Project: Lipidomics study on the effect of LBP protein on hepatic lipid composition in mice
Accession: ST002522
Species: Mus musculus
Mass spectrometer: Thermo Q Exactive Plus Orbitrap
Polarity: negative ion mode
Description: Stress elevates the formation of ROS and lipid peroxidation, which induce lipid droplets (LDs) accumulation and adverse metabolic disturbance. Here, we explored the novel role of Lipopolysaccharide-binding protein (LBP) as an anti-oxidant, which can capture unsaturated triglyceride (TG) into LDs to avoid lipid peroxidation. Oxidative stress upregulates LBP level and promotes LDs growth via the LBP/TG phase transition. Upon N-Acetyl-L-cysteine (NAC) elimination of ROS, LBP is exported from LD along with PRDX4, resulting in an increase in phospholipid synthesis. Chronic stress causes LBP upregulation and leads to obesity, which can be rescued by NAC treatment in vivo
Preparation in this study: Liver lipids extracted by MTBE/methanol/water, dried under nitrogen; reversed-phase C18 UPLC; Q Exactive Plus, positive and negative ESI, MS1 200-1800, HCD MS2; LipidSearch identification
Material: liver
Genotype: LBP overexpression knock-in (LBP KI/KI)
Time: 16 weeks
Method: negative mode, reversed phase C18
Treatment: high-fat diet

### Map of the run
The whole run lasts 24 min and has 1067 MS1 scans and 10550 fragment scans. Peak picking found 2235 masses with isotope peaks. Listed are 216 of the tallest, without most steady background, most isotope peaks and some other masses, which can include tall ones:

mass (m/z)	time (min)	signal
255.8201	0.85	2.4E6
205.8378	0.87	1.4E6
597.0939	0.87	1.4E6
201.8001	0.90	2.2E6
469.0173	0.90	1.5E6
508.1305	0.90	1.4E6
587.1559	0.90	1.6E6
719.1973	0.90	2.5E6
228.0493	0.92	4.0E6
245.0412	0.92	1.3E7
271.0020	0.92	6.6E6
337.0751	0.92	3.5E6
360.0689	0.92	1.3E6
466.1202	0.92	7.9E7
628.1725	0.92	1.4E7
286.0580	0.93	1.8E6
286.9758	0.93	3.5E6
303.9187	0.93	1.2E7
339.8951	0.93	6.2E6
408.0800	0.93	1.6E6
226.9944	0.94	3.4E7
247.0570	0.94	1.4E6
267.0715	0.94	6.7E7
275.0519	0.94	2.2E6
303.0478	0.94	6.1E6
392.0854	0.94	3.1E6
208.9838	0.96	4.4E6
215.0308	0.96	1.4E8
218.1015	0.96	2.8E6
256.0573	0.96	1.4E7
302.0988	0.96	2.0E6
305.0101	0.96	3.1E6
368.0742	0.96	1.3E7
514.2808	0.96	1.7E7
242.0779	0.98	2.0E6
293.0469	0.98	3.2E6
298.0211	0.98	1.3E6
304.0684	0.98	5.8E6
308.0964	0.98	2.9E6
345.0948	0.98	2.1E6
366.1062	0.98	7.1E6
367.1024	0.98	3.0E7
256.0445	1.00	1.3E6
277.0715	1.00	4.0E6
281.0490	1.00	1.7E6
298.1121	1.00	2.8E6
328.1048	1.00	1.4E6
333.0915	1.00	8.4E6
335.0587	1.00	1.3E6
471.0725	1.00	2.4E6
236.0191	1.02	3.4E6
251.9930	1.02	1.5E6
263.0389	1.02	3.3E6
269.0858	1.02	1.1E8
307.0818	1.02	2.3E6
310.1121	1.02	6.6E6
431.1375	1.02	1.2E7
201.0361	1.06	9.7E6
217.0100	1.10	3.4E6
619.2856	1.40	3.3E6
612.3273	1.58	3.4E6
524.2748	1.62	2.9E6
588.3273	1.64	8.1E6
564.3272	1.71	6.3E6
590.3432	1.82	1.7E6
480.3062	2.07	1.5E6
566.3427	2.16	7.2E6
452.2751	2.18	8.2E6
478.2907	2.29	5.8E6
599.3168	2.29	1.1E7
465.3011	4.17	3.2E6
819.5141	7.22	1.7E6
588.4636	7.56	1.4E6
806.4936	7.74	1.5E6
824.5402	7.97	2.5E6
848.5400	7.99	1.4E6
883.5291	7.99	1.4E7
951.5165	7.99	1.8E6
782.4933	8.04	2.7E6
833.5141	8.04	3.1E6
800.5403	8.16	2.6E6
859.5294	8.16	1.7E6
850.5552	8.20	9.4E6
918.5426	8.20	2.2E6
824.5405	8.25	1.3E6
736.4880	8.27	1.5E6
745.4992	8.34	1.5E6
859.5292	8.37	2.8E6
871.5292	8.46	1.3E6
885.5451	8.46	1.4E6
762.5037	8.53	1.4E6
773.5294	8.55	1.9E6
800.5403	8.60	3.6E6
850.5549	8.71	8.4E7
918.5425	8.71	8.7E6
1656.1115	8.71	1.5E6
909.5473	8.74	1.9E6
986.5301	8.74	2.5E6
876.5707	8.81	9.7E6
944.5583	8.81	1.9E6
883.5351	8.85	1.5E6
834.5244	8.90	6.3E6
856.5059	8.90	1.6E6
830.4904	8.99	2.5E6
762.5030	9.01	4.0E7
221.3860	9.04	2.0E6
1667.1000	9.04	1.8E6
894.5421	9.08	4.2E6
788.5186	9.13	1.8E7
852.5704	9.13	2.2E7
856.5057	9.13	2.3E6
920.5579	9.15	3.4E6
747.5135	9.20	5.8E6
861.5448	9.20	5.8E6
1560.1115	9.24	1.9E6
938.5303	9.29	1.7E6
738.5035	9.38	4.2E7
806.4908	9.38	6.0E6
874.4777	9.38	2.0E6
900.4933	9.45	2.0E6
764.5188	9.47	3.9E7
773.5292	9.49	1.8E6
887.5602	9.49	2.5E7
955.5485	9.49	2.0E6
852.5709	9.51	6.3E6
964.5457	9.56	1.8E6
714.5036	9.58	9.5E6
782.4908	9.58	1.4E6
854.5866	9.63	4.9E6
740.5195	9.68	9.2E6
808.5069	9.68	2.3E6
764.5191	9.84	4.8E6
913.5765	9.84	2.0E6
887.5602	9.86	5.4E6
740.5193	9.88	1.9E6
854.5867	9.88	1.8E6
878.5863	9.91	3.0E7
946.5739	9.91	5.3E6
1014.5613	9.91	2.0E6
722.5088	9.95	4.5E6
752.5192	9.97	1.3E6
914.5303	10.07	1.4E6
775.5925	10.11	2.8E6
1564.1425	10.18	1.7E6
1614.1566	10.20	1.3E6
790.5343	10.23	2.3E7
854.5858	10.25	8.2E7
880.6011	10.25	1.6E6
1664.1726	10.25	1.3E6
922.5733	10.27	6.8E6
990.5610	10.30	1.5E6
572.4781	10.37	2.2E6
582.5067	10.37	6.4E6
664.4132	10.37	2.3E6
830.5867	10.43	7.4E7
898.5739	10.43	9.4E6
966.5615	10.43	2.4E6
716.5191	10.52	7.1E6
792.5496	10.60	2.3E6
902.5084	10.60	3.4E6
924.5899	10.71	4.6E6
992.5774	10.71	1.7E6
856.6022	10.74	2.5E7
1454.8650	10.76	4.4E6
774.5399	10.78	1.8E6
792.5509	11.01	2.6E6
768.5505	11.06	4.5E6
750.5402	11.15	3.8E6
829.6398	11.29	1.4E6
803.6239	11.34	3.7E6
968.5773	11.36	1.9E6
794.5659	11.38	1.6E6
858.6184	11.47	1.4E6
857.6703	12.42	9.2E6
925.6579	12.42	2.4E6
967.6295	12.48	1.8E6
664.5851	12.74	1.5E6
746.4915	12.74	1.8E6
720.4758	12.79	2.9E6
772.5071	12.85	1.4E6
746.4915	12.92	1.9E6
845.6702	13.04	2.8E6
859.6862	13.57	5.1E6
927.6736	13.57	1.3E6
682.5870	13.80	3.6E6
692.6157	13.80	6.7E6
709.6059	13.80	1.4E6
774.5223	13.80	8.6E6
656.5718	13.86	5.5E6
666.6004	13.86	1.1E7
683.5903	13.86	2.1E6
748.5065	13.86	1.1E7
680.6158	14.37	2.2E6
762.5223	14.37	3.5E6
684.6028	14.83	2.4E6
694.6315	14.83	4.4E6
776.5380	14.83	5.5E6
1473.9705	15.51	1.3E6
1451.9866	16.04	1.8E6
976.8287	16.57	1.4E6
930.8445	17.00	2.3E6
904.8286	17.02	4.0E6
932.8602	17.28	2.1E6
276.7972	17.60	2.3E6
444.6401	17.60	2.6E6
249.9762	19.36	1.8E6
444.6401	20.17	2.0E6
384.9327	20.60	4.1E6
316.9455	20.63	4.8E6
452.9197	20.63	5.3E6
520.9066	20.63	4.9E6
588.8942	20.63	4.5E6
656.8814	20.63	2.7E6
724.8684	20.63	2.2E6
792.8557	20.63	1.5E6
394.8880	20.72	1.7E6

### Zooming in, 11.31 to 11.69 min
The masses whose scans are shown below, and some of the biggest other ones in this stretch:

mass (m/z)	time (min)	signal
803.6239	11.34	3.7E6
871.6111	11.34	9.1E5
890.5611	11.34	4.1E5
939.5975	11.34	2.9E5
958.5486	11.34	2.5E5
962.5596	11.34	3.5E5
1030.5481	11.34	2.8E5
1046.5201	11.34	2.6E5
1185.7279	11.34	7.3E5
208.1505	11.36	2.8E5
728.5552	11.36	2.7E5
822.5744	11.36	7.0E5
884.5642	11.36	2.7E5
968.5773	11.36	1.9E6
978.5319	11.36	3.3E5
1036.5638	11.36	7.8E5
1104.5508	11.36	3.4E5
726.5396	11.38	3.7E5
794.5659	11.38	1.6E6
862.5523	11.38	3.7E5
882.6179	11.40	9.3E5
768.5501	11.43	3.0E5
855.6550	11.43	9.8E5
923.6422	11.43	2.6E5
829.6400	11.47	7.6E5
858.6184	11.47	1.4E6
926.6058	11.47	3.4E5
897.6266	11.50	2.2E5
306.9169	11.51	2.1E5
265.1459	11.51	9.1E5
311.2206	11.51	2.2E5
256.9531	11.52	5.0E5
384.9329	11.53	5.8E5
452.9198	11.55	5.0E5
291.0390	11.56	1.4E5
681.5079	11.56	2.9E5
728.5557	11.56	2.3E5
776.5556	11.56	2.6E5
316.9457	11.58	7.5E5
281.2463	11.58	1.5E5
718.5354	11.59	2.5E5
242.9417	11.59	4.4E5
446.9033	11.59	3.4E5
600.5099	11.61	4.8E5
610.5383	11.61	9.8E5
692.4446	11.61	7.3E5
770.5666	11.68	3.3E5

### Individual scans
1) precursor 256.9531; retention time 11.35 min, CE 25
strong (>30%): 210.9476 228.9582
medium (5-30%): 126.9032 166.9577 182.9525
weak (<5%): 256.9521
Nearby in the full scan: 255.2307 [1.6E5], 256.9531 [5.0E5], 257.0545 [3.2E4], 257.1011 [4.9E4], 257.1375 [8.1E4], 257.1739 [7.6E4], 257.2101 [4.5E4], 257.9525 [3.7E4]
Likely inorganic or metal-containing ion.

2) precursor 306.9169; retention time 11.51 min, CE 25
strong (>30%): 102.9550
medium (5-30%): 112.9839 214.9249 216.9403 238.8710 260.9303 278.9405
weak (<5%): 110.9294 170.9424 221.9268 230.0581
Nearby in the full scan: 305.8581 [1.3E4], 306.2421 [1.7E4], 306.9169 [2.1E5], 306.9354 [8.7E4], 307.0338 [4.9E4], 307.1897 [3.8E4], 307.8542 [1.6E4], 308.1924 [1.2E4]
Likely inorganic or metal-containing ion.

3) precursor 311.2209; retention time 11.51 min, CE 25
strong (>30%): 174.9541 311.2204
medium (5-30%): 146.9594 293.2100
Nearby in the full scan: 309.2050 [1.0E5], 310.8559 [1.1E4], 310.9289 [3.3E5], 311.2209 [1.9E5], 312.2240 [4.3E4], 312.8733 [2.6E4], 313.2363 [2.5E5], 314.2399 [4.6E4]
Ion formula probably C18H31O4-. Much of the strong signal is not assigned to this ion. The spectrum may be mixed.

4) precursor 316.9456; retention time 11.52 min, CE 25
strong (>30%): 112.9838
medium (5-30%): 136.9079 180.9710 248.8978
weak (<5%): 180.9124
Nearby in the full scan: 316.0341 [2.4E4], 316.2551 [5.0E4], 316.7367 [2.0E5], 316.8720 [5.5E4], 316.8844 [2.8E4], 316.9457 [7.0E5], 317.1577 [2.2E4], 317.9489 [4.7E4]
Likely inorganic or metal-containing ion.

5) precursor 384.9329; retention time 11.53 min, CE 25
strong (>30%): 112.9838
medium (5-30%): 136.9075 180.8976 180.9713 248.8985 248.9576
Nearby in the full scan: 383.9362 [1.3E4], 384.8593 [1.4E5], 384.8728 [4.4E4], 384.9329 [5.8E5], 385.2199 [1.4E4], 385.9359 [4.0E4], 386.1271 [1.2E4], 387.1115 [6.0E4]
Likely inorganic or metal-containing ion.

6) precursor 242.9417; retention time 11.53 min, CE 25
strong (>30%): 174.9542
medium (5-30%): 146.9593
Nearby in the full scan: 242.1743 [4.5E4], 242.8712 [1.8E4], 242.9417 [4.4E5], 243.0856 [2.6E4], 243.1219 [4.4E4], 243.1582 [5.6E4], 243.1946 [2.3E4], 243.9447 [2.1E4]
Likely inorganic or metal-containing ion. A better scan would help confirm this.

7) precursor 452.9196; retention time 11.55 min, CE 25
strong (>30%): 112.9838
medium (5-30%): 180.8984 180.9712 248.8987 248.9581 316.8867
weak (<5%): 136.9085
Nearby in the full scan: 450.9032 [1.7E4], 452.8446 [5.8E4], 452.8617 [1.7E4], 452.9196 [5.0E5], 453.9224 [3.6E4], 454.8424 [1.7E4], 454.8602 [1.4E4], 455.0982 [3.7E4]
Likely inorganic or metal-containing ion.

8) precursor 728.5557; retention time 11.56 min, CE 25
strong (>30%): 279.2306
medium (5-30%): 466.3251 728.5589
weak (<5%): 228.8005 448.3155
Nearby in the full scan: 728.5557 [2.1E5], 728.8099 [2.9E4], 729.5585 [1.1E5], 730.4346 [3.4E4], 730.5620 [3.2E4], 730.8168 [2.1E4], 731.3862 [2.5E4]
C41H79NO7P-; most likely C41H80NO7P as [M-H]-. No structure assigned. Likely class: Glycerophospholipids.
Assigned peaks: 728.5589 = precursor | 466.3251 = C23H49NO6P- | 279.2306 = C18H31O2-

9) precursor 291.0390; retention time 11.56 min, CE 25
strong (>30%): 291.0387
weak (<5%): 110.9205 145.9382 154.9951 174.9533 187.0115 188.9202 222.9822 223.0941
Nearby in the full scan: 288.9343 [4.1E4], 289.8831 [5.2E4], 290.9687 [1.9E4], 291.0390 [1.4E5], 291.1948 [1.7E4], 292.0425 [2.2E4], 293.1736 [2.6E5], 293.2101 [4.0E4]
Likely inorganic or metal-containing ion.

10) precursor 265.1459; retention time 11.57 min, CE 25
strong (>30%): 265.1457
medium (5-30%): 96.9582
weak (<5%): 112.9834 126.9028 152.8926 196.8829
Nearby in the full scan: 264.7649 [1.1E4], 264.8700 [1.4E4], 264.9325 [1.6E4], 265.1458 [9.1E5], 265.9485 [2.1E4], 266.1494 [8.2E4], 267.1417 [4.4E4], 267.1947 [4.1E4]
Likely inorganic or metal-containing ion.

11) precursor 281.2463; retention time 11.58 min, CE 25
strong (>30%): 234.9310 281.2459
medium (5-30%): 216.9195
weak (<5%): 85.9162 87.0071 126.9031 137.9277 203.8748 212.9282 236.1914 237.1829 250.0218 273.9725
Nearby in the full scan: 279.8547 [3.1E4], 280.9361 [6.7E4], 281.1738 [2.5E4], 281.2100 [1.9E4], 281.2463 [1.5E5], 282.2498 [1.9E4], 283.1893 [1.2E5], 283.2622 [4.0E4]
Ion formula C18H33O2-; adduct and structure open. May be an in-source fragment.

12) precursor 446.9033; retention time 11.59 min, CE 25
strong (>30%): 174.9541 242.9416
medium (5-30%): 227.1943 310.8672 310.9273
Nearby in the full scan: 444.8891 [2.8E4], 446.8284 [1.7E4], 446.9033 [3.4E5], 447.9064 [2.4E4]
Likely inorganic or metal-containing ion.

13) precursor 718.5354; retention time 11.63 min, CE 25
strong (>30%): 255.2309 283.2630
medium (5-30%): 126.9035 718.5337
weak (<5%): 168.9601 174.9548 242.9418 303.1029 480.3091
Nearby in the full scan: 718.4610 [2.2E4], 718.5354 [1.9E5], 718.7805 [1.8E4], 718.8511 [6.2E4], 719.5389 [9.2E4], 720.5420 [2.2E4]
Lipid PE 34:0 (C39H78NO8P, [M-H]-); chains and positions are not fixed.
Assigned peaks: 718.5337 = precursor | 283.2630 = C18H35O2- | 255.2309 = C16H31O2-

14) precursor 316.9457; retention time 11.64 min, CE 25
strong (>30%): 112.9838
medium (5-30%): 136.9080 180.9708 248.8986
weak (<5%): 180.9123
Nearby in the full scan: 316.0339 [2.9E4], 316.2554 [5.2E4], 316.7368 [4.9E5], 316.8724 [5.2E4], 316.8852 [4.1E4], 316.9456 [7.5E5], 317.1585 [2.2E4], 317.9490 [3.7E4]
Likely inorganic or metal-containing ion.

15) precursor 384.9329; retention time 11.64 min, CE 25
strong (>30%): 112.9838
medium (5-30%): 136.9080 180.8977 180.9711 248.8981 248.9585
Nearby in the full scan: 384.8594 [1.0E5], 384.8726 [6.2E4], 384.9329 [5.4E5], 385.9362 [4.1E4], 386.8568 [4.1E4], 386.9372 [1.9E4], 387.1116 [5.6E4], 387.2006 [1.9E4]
Likely inorganic or metal-containing ion.

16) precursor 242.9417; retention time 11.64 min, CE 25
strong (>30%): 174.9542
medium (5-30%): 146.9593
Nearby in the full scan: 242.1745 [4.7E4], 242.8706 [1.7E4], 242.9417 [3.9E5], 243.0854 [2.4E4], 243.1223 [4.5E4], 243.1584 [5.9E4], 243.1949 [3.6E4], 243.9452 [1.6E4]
Likely inorganic or metal-containing ion.

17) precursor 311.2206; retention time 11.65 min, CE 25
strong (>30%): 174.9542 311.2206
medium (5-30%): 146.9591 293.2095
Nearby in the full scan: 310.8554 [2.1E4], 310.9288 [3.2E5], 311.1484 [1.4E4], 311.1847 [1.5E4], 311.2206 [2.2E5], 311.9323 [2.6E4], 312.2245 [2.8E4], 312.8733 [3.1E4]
Ion formula probably C18H31O4-. Much of the strong signal is not assigned to this ion. The spectrum may be mixed.

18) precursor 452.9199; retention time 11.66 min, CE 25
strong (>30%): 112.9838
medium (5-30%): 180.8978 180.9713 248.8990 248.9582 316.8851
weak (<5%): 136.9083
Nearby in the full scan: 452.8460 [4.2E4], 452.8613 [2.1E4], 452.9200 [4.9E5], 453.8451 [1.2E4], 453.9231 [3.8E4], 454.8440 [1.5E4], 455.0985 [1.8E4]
Likely inorganic or metal-containing ion.

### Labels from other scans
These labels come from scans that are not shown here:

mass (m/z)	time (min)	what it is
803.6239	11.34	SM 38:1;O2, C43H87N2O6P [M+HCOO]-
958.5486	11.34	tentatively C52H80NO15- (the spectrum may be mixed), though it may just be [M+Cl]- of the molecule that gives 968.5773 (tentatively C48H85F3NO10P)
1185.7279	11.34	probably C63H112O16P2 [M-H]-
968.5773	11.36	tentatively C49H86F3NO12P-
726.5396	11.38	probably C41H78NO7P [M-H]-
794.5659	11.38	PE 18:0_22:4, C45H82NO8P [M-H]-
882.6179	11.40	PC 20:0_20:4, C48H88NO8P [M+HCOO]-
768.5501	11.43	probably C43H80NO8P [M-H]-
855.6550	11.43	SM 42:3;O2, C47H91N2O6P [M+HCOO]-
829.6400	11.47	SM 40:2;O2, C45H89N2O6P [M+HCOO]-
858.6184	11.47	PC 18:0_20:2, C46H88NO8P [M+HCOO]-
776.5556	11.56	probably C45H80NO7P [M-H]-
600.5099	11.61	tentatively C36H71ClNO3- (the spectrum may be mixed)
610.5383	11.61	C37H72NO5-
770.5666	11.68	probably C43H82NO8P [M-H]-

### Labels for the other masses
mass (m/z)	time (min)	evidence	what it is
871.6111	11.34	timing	probably [M+HCOO+HCOONa]- of the molecule that gives 803.6239 (SM 38:1;O2)
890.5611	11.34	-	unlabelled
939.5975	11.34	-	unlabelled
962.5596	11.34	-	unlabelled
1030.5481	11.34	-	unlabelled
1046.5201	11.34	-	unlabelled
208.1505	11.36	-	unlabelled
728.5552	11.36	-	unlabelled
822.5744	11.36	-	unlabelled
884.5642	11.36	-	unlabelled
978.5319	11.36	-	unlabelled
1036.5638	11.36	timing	probably [M+HCOO+HCOONa]- of the molecule that gives 968.5773 (tentatively C48H85F3NO10P)
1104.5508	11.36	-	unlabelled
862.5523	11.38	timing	probably [M-H+HCOONa]- of the molecule that gives 794.5659 (PE 18:0_22:4)
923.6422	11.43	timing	probably [M+HCOO+HCOONa]- of the molecule that gives 855.6550 (SM 42:3;O2)
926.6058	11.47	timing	probably [M+HCOO+HCOONa]- of the molecule that gives 858.6184 (PC 18:0_20:2)
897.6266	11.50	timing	probably [M+HCOO+HCOONa]- of the molecule that gives 829.6400 (SM 40:2;O2)
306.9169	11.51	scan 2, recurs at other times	probably an inorganic or metal-containing ion (perhaps background, or a peak's tail)
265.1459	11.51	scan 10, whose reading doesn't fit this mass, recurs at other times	unlabelled (perhaps background, or a peak's tail)
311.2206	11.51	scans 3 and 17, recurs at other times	tentatively C18H31O4- (the spectrum may be mixed) (perhaps background, or a peak's tail)
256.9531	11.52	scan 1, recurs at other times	probably an inorganic or metal-containing ion (perhaps background, or a peak's tail)
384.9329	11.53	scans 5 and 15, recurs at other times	probably an inorganic or metal-containing ion (perhaps background, or a peak's tail)
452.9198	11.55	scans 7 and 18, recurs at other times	probably an inorganic or metal-containing ion (perhaps background, or a peak's tail)
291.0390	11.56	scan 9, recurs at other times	probably an inorganic or metal-containing ion (perhaps background, or a peak's tail)
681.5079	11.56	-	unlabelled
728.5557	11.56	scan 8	probably C41H80NO7P [M-H]-
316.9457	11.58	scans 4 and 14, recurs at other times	probably an inorganic or metal-containing ion (perhaps background, or a peak's tail)
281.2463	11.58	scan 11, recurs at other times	probably C18H33O2- (perhaps background, or a peak's tail)
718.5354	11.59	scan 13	PE 34:0, C39H78NO8P [M-H]-
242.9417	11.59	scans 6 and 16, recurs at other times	probably an inorganic or metal-containing ion (perhaps background, or a peak's tail)
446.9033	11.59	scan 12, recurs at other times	probably an inorganic or metal-containing ion (perhaps background, or a peak's tail)
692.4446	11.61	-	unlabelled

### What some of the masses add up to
- At 11.34 min, 2 masses probably come from one molecule, SM 38:1;O2 (C43H87N2O6P): 803.6239 [M+HCOO]- and 871.6111 [M+HCOO+HCOONa]-.
- At 11.36 min, 2 masses probably come from one molecule, C48H85F3NO10P: 968.5773 [M+HCOO]- and 1036.5638 [M+HCOO+HCOONa]-.
- At 11.38 min, 2 masses probably come from one molecule, PE 18:0_22:4 (C45H82NO8P): 794.5659 [M-H]- and 862.5523 [M-H+HCOONa]-.
- At 11.43 min, 2 masses probably come from one molecule, SM 42:3;O2 (C47H91N2O6P): 855.6550 [M+HCOO]- and 923.6422 [M+HCOO+HCOONa]-.
- At 11.47 min, 2 masses probably come from one molecule, PC 18:0_20:2 (C46H88NO8P): 858.6184 [M+HCOO]- and 926.6058 [M+HCOO+HCOONa]-.
- At 11.47 min, 2 masses probably come from one molecule, SM 40:2;O2 (C45H89N2O6P): 829.6400 [M+HCOO]- and 897.6266 [M+HCOO+HCOONa]-.